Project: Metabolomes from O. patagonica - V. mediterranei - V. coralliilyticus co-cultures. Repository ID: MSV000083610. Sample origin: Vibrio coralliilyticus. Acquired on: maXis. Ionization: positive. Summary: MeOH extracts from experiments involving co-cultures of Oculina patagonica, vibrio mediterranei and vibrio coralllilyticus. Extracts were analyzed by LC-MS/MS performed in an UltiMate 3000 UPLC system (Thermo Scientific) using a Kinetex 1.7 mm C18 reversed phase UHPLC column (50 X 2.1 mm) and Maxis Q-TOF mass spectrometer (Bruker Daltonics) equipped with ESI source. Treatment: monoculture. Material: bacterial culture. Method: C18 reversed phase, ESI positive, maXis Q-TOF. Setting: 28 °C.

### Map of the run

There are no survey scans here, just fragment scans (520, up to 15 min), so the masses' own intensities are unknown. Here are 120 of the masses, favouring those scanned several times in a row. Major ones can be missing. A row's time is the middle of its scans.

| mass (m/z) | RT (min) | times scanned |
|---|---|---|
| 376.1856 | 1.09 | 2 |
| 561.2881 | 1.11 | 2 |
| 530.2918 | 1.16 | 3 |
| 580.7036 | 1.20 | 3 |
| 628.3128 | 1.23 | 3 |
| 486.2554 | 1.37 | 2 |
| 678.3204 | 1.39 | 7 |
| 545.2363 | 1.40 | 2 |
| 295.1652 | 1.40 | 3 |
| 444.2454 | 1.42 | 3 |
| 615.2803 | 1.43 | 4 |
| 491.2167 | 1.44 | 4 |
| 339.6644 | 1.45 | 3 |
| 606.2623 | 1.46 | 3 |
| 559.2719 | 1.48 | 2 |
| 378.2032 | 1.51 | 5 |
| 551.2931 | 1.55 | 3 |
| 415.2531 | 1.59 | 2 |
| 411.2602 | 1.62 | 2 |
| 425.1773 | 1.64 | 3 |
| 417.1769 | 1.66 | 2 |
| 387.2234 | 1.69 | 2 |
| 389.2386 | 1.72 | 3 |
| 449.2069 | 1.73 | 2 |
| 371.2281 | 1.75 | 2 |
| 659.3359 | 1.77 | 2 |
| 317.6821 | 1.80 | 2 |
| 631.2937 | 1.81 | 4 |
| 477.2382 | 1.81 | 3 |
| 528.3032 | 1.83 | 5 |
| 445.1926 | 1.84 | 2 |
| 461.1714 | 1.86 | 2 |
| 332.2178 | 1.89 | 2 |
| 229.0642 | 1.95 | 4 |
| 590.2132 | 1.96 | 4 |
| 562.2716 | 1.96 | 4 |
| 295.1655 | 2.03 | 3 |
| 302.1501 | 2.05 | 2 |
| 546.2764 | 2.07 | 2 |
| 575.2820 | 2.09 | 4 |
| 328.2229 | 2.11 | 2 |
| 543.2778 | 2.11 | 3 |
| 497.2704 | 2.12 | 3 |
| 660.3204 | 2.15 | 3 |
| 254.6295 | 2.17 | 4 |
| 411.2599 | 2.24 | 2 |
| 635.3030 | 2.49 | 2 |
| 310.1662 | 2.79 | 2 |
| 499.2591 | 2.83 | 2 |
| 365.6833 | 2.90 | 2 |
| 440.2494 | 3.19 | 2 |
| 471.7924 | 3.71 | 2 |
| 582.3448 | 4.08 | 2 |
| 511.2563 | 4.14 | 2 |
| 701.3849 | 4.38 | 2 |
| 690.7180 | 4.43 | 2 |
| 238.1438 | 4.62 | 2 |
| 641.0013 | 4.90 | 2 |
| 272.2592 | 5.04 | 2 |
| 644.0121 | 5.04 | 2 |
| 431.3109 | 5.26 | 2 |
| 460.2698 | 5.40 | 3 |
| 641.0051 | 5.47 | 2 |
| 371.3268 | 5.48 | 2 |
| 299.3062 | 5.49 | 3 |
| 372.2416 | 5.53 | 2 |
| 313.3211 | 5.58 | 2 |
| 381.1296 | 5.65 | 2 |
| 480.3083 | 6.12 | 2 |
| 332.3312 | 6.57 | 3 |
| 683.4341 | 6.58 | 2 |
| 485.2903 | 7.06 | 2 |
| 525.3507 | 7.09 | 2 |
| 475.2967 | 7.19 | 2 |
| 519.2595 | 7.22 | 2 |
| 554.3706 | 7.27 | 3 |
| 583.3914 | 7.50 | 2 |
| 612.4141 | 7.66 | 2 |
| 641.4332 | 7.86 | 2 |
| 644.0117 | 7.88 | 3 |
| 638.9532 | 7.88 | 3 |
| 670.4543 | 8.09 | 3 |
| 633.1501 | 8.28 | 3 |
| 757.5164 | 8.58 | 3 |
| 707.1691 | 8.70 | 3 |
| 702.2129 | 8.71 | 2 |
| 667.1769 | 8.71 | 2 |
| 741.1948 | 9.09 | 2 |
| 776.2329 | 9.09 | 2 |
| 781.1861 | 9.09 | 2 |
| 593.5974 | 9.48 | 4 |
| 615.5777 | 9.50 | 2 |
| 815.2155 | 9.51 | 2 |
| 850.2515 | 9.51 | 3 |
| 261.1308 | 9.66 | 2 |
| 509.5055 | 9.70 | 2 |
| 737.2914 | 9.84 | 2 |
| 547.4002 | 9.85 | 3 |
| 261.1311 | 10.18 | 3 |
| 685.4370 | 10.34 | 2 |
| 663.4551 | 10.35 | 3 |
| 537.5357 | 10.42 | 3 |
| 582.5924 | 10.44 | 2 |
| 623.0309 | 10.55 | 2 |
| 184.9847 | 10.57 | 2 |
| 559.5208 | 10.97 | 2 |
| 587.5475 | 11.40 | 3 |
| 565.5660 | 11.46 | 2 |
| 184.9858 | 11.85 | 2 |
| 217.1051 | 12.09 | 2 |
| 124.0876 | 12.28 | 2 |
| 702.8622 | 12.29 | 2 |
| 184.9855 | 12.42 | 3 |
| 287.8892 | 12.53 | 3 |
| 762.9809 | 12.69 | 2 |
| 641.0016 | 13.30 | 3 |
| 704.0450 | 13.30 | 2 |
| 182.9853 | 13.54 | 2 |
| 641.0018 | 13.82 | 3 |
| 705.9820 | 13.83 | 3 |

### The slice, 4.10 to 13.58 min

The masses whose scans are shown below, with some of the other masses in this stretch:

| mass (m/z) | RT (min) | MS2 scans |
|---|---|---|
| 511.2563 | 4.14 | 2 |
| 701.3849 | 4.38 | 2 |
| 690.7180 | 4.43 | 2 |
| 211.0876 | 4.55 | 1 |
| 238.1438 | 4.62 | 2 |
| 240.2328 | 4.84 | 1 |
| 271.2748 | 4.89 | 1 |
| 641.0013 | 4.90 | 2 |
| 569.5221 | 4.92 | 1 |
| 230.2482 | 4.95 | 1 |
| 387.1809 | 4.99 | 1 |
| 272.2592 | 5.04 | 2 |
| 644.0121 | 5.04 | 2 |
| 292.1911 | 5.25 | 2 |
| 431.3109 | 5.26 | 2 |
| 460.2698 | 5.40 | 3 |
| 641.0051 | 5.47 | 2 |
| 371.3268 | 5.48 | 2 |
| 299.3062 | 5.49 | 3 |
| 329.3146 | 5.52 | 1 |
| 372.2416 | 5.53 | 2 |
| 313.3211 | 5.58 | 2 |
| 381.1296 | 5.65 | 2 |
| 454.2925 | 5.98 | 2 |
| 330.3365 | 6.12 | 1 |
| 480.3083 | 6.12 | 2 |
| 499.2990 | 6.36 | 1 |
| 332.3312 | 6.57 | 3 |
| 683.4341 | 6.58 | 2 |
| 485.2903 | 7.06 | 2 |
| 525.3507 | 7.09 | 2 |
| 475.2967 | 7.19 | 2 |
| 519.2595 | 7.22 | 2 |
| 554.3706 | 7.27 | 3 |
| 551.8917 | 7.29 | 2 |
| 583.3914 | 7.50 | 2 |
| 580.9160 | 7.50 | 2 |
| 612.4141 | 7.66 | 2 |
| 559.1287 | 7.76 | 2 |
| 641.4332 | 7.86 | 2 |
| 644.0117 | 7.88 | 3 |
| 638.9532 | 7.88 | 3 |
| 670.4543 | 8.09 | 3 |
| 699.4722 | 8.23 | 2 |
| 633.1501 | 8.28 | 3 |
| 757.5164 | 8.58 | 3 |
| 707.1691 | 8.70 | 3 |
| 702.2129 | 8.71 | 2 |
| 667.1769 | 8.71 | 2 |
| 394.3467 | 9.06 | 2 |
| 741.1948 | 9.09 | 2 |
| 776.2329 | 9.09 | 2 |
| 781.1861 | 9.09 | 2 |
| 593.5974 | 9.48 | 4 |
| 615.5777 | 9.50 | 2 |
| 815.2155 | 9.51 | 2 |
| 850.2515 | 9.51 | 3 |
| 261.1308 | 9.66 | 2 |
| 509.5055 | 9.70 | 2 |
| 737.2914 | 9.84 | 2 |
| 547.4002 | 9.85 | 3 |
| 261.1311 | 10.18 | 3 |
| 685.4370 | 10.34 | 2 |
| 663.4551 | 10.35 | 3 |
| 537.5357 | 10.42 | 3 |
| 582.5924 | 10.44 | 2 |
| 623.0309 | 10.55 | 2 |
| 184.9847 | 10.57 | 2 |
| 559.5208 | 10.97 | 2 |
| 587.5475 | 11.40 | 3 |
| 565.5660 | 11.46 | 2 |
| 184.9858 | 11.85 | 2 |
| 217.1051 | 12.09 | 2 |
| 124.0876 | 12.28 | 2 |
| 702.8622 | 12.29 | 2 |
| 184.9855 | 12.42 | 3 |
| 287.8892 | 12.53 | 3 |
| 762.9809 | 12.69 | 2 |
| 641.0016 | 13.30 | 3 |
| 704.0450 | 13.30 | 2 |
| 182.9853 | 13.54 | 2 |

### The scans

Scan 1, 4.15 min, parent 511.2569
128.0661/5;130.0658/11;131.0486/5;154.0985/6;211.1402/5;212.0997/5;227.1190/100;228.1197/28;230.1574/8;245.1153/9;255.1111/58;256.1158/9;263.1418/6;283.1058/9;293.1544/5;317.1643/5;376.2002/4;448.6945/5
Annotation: Likely formula C27H34N4O6 ([M+H]+, ion C27H35N4O6+). This scan alone may not settle the call. Estimated probability 0.90.
Peaks: m/z 130.0658 C9H8N+; m/z 131.0486 C9H7O+; m/z 154.0985 C7H12N3O+; m/z 211.1402 C6H19N4O4+; m/z 227.1190 C14H15N2O+; m/z 293.1544 C20H21O2+; m/z 317.1643 C21H21N2O+; m/z 376.2002 C23H26N3O2+

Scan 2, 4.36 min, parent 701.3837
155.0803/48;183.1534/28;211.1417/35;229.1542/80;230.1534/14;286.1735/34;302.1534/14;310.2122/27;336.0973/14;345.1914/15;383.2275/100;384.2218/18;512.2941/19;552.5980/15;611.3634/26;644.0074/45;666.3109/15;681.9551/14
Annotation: Candidate ion formulas, none certain: C41H51F2N4O4+, score 0.35; C38H52F3N4O5+, score 0.18.

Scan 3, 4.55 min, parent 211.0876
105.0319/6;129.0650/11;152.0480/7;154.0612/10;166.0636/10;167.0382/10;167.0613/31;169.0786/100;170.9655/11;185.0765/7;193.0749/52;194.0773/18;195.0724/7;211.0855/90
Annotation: Ion formula C13H11N2O+; adduct and structure open. This scan alone may not settle the call.

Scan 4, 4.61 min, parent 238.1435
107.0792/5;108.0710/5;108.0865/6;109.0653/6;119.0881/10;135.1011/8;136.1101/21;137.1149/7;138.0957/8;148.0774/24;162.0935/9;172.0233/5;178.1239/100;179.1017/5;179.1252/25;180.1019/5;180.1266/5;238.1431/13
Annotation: Likely formula C13H19NO3 ([M+H]+, ion C13H20NO3+). This scan alone may not settle the call. Estimated probability 0.79.
Peaks: m/z 109.0653 C7H9O+; m/z 135.1011 C6H15O3+; m/z 178.1239 C11H16NO+; m/z 180.1019 C10H14NO2+; m/z 238.1431 precursor

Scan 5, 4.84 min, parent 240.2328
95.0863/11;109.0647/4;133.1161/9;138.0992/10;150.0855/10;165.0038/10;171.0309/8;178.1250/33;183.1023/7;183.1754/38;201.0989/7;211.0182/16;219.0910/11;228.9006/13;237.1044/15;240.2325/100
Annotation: Ion formula probably C15H30NO+. This scan alone may not settle the call.

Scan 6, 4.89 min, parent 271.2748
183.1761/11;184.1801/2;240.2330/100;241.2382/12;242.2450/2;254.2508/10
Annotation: Candidate ion formulas, none certain: C16H35N2O+, score 0.90. If right, neutral C16H34N2O, [M+H]+. Assuming C16H35N2O+: peaks explained: 240.2330 C15H30NO+, 183.1761 C12H23O+. Neutral losses: CH5N to 240.2330.

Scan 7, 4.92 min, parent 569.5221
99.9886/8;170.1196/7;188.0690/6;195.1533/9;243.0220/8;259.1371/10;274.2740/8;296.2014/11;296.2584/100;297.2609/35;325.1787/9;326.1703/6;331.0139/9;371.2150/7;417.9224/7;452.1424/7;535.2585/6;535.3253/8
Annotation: Tentatively Lauryldiethanolamine, CCCCCCCCCCCCN(CCO)CCO or a related isomer (C16H35NO2, [2M+Na]+). Another ion of the same compound would help confirm this. Estimated probability 0.63.
Peaks: m/z 274.2740 C16H36NO2+

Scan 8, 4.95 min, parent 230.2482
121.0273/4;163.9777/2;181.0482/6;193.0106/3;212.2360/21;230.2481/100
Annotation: Likely formula C14H31NO ([M+H]+, ion C14H32NO+). Estimated probability 0.86.
Candidates for C14H31NO [M+H]+, with the chance of each: 12-(dimethylamino)dodecan-6-ol, CCCCCC(O)CCCCCCN(C)C, p=18%; 14-aminotetradecan-1-ol, NCCCCCCCCCCCCCCO, p=12%; none of these, p=70%
Peaks: m/z 212.2360 C14H30N+; m/z 230.2481 precursor

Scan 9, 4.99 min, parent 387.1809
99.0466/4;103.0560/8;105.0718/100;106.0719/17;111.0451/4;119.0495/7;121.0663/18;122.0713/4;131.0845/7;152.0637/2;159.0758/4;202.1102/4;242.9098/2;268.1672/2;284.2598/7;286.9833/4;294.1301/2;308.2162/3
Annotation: Ion formula probably C22H27O6+. This scan alone may not settle the call. Some main peaks are unassigned, so the spectrum may be mixed.

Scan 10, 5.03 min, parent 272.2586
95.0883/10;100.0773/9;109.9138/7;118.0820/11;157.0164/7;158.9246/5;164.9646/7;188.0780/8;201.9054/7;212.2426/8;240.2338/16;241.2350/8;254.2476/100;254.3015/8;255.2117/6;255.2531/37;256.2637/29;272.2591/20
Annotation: Ion formula C16H34NO2+; adduct and structure open. This scan alone may not settle the call. Estimated probability 0.94.
Candidates for C16H33NO2 [M+H]+, with the chance of each: 3-dehydrohexadecasphinganine, CCCCCCCCCCCCCC(=O)C(N)CO, p=15%; none of these, p=85%
Peaks: m/z 240.2338 C15H30NO+; m/z 254.2476 C16H32NO+; m/z 272.2591 precursor

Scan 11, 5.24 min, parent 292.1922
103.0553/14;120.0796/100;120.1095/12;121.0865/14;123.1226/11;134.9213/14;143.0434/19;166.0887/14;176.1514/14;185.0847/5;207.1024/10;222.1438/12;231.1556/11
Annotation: Likely formula C17H25NO3 ([M+H]+, ion C17H26NO3+). This scan alone may not settle the call. Estimated probability 0.71.
Candidates for C17H25NO3 [M+H]+, with the chance of each: Phe-C8:0, CCCCCCCC(=O)NC(Cc1ccccc1)C(=O)O, p=27%; none of these, p=73%
Peaks: m/z 103.0553 C8H7+; m/z 120.0796 C8H10N+; m/z 121.0865 C5H13O3+; m/z 207.1024 C12H15O3+

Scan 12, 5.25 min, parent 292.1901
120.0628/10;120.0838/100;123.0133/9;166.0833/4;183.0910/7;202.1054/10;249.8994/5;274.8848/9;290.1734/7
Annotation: Ion formula probably C17H26NO3+. Some main peaks are unassigned, so the spectrum may be mixed.

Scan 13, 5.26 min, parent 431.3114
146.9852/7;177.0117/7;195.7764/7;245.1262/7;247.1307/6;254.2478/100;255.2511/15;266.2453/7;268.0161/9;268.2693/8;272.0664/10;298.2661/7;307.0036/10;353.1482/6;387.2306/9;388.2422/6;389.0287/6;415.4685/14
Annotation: Ion formula probably C22H43N2O6+. Estimated probability 0.57.
Peaks: m/z 247.1307 C10H19N2O5+; m/z 254.2478 C16H32NO+

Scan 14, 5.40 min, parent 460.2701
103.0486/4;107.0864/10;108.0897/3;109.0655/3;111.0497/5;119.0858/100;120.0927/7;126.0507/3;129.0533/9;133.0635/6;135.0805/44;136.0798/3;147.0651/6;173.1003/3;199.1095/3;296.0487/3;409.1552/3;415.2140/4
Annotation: Ion formula C26H38NO6+; adduct and structure open. This scan alone may not settle the call. Estimated probability 0.97.
Peaks: m/z 107.0864 C8H11+; m/z 119.0858 C9H11+; m/z 135.0805 C9H11O+; m/z 147.0651 C6H11O4+

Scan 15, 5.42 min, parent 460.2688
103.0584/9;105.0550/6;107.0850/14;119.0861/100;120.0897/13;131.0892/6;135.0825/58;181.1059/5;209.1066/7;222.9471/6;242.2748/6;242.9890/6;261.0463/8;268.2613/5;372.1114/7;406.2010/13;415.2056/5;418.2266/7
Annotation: Ion formula C26H38NO6+; adduct and structure open. This scan alone may not settle the call. Estimated probability 0.97.
Peaks: m/z 105.0550 C4H9O3+; m/z 107.0850 C8H11+; m/z 119.0861 C9H11+; m/z 181.1059 C7H17O5+

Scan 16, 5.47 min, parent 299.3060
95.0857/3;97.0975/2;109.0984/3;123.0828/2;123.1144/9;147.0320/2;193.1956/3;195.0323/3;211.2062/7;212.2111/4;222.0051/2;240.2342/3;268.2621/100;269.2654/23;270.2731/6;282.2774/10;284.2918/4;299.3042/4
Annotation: Candidate ion formulas, none certain: C18H39N2O+, score 0.78. If right, neutral C18H38N2O, [M+H]+. Assuming C18H39N2O+: fragments: 282.2774 C18H36NO+, 268.2621 C17H34NO+, 211.2062 C14H27O+.

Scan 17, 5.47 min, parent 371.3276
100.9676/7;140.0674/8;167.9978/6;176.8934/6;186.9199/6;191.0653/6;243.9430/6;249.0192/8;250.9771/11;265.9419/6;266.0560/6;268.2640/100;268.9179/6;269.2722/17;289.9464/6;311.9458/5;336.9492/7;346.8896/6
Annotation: Ion formula C21H43N2O3+; adduct and structure open. This scan alone may not settle the call. Estimated probability 0.95.
Peaks: m/z 268.2640 C17H34NO+

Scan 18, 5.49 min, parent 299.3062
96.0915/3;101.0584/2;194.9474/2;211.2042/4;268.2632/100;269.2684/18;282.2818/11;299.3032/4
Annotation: Candidate ion formulas, none certain: C18H39N2O+, score 0.83. If right, neutral C18H38N2O, [M+H]+. Assuming C18H39N2O+: fragment formulas: 282.2818 C18H36NO+, 268.2632 C17H34NO+, 211.2042 C14H27O+. Neutral losses: NH3 to 282.2818, CH5N to 268.2632.

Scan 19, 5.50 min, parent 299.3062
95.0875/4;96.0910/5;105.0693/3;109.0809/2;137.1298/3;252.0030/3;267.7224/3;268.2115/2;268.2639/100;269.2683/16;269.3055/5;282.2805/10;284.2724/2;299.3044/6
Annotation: Candidate ion formulas, none certain: C18H39N2O+, score 0.77. If right, neutral C18H38N2O, [M+H]+. Assuming C18H39N2O+: fragment formulas: 282.2805 C18H36NO+, 268.2639 C17H34NO+. Neutral losses: NH3 to 282.2805, CH5N to 268.2639.

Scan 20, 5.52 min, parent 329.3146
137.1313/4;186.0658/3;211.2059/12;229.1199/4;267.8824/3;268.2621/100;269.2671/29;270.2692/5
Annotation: Likely N,N-dimethyl-3-(tetradecanoylamino)propan-1-amine oxide, CCCCCCCCCCCCCC(=O)NCCC[N+](C)(C)[O-] or a close isomer (C19H40N2O2, [M+H]+). Estimated probability 0.80.
Peaks: m/z 211.2059 C14H27O+; m/z 268.2621 C17H34NO+

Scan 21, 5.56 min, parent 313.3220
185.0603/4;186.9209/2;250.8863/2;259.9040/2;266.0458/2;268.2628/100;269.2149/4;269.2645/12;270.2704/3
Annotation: Tentatively N-[3-(dimethylamino)propyl]tetradecanamide, CCCCCCCCCCCCCC(=O)NCCCN(C)C or a related isomer (C19H40N2O, [M+H]+). This scan alone may not settle the call. Estimated probability 0.65.
Peaks: m/z 268.2628 C17H34NO+

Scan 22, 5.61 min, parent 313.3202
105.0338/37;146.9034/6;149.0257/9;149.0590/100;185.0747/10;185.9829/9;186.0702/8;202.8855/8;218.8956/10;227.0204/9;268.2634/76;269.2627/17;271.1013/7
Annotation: Ion formula probably C19H41N2O+. Some main peaks are unassigned, so the spectrum may be mixed.

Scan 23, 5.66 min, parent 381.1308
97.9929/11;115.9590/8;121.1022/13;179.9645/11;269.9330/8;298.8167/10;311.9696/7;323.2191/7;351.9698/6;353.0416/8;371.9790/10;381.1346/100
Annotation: Ion formula C20H22NaO6+; adduct and structure open. Another ion of the same compound would help confirm this.

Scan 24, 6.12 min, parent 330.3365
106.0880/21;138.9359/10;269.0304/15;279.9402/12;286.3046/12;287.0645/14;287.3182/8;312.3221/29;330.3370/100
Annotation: Ion formula probably C20H44NO2+.

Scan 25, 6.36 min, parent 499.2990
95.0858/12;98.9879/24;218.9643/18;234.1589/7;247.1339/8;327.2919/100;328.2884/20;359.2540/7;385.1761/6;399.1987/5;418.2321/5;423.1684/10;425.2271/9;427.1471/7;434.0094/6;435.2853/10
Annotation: Tentatively the lipid LPG 17:0 (C23H47O9P, [M+H]+). This scan alone may not settle the call. Estimated probability 0.68.
Peaks: m/z 95.0858 C7H11+; m/z 247.1339 C15H19O3+; m/z 327.2919 C20H39O3+; m/z 425.2271 C19H38O8P+; m/z 435.2853 C22H44O6P+

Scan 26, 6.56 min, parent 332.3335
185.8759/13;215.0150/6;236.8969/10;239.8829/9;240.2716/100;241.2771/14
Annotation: Ion formula C23H42N+; adduct and structure open. This scan alone may not settle the call. Some main peaks are unassigned, so the spectrum may be mixed.

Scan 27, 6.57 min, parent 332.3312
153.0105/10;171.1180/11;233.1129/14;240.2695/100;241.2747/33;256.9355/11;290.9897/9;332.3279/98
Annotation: Candidate ion formulas, none certain: C23H42N+, score 0.74.

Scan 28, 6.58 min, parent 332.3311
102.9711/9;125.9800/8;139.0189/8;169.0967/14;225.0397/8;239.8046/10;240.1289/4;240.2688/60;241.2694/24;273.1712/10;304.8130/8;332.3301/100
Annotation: Tentatively Benzyl-dimethyl-tetradecylammonium, CCCCCCCCCCCCCC[N+](C)(C)Cc1ccccc1 or a related isomer (C23H42N, [M]+).

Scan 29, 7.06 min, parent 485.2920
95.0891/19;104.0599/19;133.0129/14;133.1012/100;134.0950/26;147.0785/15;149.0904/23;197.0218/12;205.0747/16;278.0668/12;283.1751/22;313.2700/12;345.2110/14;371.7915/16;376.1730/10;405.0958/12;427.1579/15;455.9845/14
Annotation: Ion formula probably C29H41O6+. This scan alone may not settle the call. Some main peaks are unassigned, so the spectrum may be mixed.

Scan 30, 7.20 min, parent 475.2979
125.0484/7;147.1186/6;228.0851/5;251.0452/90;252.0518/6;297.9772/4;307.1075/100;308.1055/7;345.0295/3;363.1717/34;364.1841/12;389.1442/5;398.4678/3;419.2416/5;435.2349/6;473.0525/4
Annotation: Likely formula C28H43O4P ([M+H]+, ion C28H44O4P+). Estimated probability 0.86. Likely class: Organic phosphoric acids and derivatives.
Peaks: m/z 251.0452 C12H12O4P+; m/z 307.1075 C16H20O4P+; m/z 363.1717 C20H28O4P+

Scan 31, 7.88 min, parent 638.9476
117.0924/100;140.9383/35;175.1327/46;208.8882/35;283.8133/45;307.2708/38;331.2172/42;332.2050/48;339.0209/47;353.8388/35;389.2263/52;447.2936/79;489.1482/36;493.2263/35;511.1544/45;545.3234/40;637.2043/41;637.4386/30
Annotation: Low-mass fragments fit 117.0924 C6H13O2+.

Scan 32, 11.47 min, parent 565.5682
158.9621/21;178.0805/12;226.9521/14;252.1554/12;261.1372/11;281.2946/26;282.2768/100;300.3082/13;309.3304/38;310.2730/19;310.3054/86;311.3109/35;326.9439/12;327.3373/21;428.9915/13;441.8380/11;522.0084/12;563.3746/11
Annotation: Ion formula probably C36H73N2O2+. Some main peaks are unassigned, so the spectrum may be mixed.

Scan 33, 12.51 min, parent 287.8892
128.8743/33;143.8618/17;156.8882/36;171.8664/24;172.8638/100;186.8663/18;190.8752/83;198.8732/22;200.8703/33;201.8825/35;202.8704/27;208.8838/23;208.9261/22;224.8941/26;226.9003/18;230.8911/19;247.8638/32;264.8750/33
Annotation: Ion formula probably C4H5Cl2KNO5S+. This scan alone may not settle the call. Some main peaks are unassigned, so the spectrum may be mixed.

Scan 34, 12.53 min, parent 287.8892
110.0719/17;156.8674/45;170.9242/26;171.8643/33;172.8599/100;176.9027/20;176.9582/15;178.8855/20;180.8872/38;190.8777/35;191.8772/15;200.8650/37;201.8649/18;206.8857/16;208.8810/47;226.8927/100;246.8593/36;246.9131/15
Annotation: Ion formula probably C4H5Cl2KNO5S+. Some main peaks are unassigned, so the spectrum may be mixed.

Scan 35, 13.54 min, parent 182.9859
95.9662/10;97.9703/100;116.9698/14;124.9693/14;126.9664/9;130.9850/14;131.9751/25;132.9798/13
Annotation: Likely inorganic or metal-containing ion. This scan alone may not settle the call. Estimated probability 0.78.

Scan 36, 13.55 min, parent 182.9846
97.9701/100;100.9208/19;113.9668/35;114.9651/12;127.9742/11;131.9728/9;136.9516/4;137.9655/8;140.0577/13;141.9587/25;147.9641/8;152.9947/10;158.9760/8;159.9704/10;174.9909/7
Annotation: Likely inorganic or metal-containing ion. Estimated probability 0.80.

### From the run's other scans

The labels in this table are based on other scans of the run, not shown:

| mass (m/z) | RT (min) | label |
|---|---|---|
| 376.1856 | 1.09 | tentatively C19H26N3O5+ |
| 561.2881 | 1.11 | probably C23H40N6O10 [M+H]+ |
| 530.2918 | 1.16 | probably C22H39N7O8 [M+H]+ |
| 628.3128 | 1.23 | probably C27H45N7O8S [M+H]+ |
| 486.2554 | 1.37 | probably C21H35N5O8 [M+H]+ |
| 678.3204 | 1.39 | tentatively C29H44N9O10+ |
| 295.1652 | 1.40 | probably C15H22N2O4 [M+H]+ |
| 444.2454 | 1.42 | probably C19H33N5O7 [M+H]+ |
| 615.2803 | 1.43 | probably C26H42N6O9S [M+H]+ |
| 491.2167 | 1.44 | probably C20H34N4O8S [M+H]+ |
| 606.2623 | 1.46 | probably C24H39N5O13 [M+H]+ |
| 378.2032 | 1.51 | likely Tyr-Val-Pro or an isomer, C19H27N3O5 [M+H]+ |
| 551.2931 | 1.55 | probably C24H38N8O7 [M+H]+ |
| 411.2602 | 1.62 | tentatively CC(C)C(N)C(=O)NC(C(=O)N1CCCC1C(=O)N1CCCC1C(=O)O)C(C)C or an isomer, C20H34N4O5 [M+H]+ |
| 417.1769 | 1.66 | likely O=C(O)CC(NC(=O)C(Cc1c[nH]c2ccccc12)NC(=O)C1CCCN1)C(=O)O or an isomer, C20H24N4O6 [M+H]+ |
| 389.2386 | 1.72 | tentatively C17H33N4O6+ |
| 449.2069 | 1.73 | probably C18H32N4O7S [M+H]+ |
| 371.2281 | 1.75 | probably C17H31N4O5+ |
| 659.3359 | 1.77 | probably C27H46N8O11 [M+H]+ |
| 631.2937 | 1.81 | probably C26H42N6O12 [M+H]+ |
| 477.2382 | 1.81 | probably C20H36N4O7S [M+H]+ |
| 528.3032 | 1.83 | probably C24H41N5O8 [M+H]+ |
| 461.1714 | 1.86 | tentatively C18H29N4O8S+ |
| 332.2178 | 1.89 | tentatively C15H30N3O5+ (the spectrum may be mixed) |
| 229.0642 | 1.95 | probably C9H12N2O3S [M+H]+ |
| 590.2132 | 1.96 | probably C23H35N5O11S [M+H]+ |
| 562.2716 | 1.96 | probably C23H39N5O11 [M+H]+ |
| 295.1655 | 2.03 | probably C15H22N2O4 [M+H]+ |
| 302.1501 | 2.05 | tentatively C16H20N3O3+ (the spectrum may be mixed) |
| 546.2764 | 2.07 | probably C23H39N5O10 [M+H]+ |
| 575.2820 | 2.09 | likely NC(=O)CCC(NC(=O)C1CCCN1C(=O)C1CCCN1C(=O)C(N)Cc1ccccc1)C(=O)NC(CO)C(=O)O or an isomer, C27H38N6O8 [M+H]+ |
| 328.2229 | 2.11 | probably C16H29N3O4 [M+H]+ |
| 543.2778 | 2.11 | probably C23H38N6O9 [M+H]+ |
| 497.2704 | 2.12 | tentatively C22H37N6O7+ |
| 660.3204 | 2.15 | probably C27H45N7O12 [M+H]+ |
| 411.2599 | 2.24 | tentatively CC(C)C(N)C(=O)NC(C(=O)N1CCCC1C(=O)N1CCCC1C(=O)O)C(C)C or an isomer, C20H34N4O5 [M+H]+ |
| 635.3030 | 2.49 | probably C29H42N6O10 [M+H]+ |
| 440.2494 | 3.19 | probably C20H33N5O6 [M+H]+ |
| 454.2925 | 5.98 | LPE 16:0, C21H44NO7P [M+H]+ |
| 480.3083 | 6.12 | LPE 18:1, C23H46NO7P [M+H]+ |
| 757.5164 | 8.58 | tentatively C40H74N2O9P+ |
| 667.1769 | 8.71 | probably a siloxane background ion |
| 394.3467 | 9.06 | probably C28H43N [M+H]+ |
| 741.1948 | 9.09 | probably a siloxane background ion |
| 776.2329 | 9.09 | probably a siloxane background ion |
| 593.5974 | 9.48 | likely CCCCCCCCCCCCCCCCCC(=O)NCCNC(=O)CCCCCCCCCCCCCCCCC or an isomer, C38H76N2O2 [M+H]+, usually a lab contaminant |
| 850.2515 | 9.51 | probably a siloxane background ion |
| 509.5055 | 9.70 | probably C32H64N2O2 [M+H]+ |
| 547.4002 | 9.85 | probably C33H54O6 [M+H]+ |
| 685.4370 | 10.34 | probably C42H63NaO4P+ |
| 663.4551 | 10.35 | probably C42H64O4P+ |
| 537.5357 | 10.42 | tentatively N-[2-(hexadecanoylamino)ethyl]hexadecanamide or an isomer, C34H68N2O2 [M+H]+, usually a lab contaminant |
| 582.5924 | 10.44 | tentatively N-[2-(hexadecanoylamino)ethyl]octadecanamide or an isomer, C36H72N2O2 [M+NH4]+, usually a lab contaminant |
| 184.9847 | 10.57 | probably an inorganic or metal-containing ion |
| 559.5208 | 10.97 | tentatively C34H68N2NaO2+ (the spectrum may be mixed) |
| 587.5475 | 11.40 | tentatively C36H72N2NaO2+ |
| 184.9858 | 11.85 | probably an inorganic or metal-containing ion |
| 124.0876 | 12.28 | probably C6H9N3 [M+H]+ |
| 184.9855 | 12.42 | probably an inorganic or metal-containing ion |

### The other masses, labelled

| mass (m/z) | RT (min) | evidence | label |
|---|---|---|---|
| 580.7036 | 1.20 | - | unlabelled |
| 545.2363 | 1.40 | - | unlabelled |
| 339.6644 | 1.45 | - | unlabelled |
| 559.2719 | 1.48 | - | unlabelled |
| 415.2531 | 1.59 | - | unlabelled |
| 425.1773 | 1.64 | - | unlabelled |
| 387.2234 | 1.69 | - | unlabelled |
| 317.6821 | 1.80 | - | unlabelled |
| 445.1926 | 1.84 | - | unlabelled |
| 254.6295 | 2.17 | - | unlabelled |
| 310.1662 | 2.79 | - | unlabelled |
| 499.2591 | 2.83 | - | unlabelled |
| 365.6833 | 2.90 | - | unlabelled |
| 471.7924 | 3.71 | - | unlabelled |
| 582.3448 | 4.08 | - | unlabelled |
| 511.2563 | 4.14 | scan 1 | probably C27H34N4O6 [M+H]+ |
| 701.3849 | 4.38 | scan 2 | unlabelled |
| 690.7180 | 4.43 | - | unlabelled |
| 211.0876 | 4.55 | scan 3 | probably C13H11N2O+ |
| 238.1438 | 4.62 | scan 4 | probably C13H19NO3 [M+H]+ |
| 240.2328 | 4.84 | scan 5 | tentatively C15H30NO+ |
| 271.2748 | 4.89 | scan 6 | unlabelled |
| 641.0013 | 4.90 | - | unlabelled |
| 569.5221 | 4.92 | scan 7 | tentatively Lauryldiethanolamine or an isomer, C16H35NO2 [2M+Na]+, usually a lab contaminant |
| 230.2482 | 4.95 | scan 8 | probably C14H31NO [M+H]+ |
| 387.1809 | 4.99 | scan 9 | tentatively C22H27O6+ (the spectrum may be mixed) |
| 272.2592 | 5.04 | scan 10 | probably C16H34NO2+ |
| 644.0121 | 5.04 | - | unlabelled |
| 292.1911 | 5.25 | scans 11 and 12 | probably C17H25NO3 [M+H]+ |
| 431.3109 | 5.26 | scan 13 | tentatively C22H43N2O6+ |
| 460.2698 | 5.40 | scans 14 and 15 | probably C26H38NO6+ |
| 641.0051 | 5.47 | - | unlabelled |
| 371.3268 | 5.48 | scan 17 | probably C21H43N2O3+ |
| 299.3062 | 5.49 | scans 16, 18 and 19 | unlabelled |
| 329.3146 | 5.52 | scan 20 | likely N,N-dimethyl-3-(tetradecanoylamino)propan-1-amine oxide or an isomer, C19H40N2O2 [M+H]+, usually a lab contaminant |
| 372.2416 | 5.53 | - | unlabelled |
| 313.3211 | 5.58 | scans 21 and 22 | tentatively N-[3-(dimethylamino)propyl]tetradecanamide or an isomer, C19H40N2O [M+H]+, usually a lab contaminant |
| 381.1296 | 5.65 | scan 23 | probably C20H22NaO6+ |
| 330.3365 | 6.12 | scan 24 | tentatively C20H44NO2+ |
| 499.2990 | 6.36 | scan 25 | tentatively LPG 17:0, C23H47O9P [M+H]+ |
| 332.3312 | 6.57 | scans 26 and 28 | tentatively Benzyl-dimethyl-tetradecylammonium or an isomer, C23H42N [M]+, usually a lab contaminant |
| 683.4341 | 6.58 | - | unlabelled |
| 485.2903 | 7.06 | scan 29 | tentatively C29H41O6+ (the spectrum may be mixed) |
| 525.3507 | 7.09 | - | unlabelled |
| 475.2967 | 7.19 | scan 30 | probably C28H43O4P [M+H]+ |
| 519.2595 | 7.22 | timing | probably [M+2Na-H]+ of the molecule that gives 475.2967 (C28H43O4P) |
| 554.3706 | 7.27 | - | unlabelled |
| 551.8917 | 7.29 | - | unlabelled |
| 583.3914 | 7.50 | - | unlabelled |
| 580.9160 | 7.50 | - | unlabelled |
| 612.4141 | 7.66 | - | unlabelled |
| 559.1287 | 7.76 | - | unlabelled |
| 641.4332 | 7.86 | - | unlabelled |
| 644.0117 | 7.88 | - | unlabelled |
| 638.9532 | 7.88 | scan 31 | unlabelled |
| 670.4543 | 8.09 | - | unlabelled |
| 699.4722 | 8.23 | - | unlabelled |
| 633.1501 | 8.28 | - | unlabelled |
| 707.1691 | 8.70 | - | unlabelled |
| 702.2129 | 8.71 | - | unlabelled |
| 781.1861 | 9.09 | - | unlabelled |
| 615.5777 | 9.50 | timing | probably [M+Na]+ of the molecule that gives 593.5974 (C38H76N2O2), usually a lab contaminant |
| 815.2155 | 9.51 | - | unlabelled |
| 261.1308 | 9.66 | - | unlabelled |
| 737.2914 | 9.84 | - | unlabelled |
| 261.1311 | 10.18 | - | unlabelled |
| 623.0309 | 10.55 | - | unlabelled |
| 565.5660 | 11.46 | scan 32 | tentatively C36H73N2O2+ (the spectrum may be mixed) |
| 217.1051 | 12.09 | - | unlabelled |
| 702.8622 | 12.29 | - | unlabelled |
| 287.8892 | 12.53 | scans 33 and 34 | tentatively C4H5Cl2KNO5S+ (the spectrum may be mixed) |
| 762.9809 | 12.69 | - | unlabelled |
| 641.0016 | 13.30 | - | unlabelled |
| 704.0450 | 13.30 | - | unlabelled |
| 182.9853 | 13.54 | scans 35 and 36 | probably an inorganic or metal-containing ion |
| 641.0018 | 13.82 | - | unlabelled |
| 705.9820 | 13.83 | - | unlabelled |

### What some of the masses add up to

- At 7.19 min, 2 masses probably come from one molecule, C28H43O4P: 475.2967 [M+H]+ and 519.2595 [M+2Na-H]+.
- At 9.48 min, 2 masses probably come from one molecule, likely CCCCCCCCCCCCCCCCCC(=O)NCCNC(=O)CCCCCCCCCCCCCCCCC or an isomer (C38H76N2O2), usually a lab contaminant: 593.5974 [M+H]+ and 615.5777 [M+Na]+.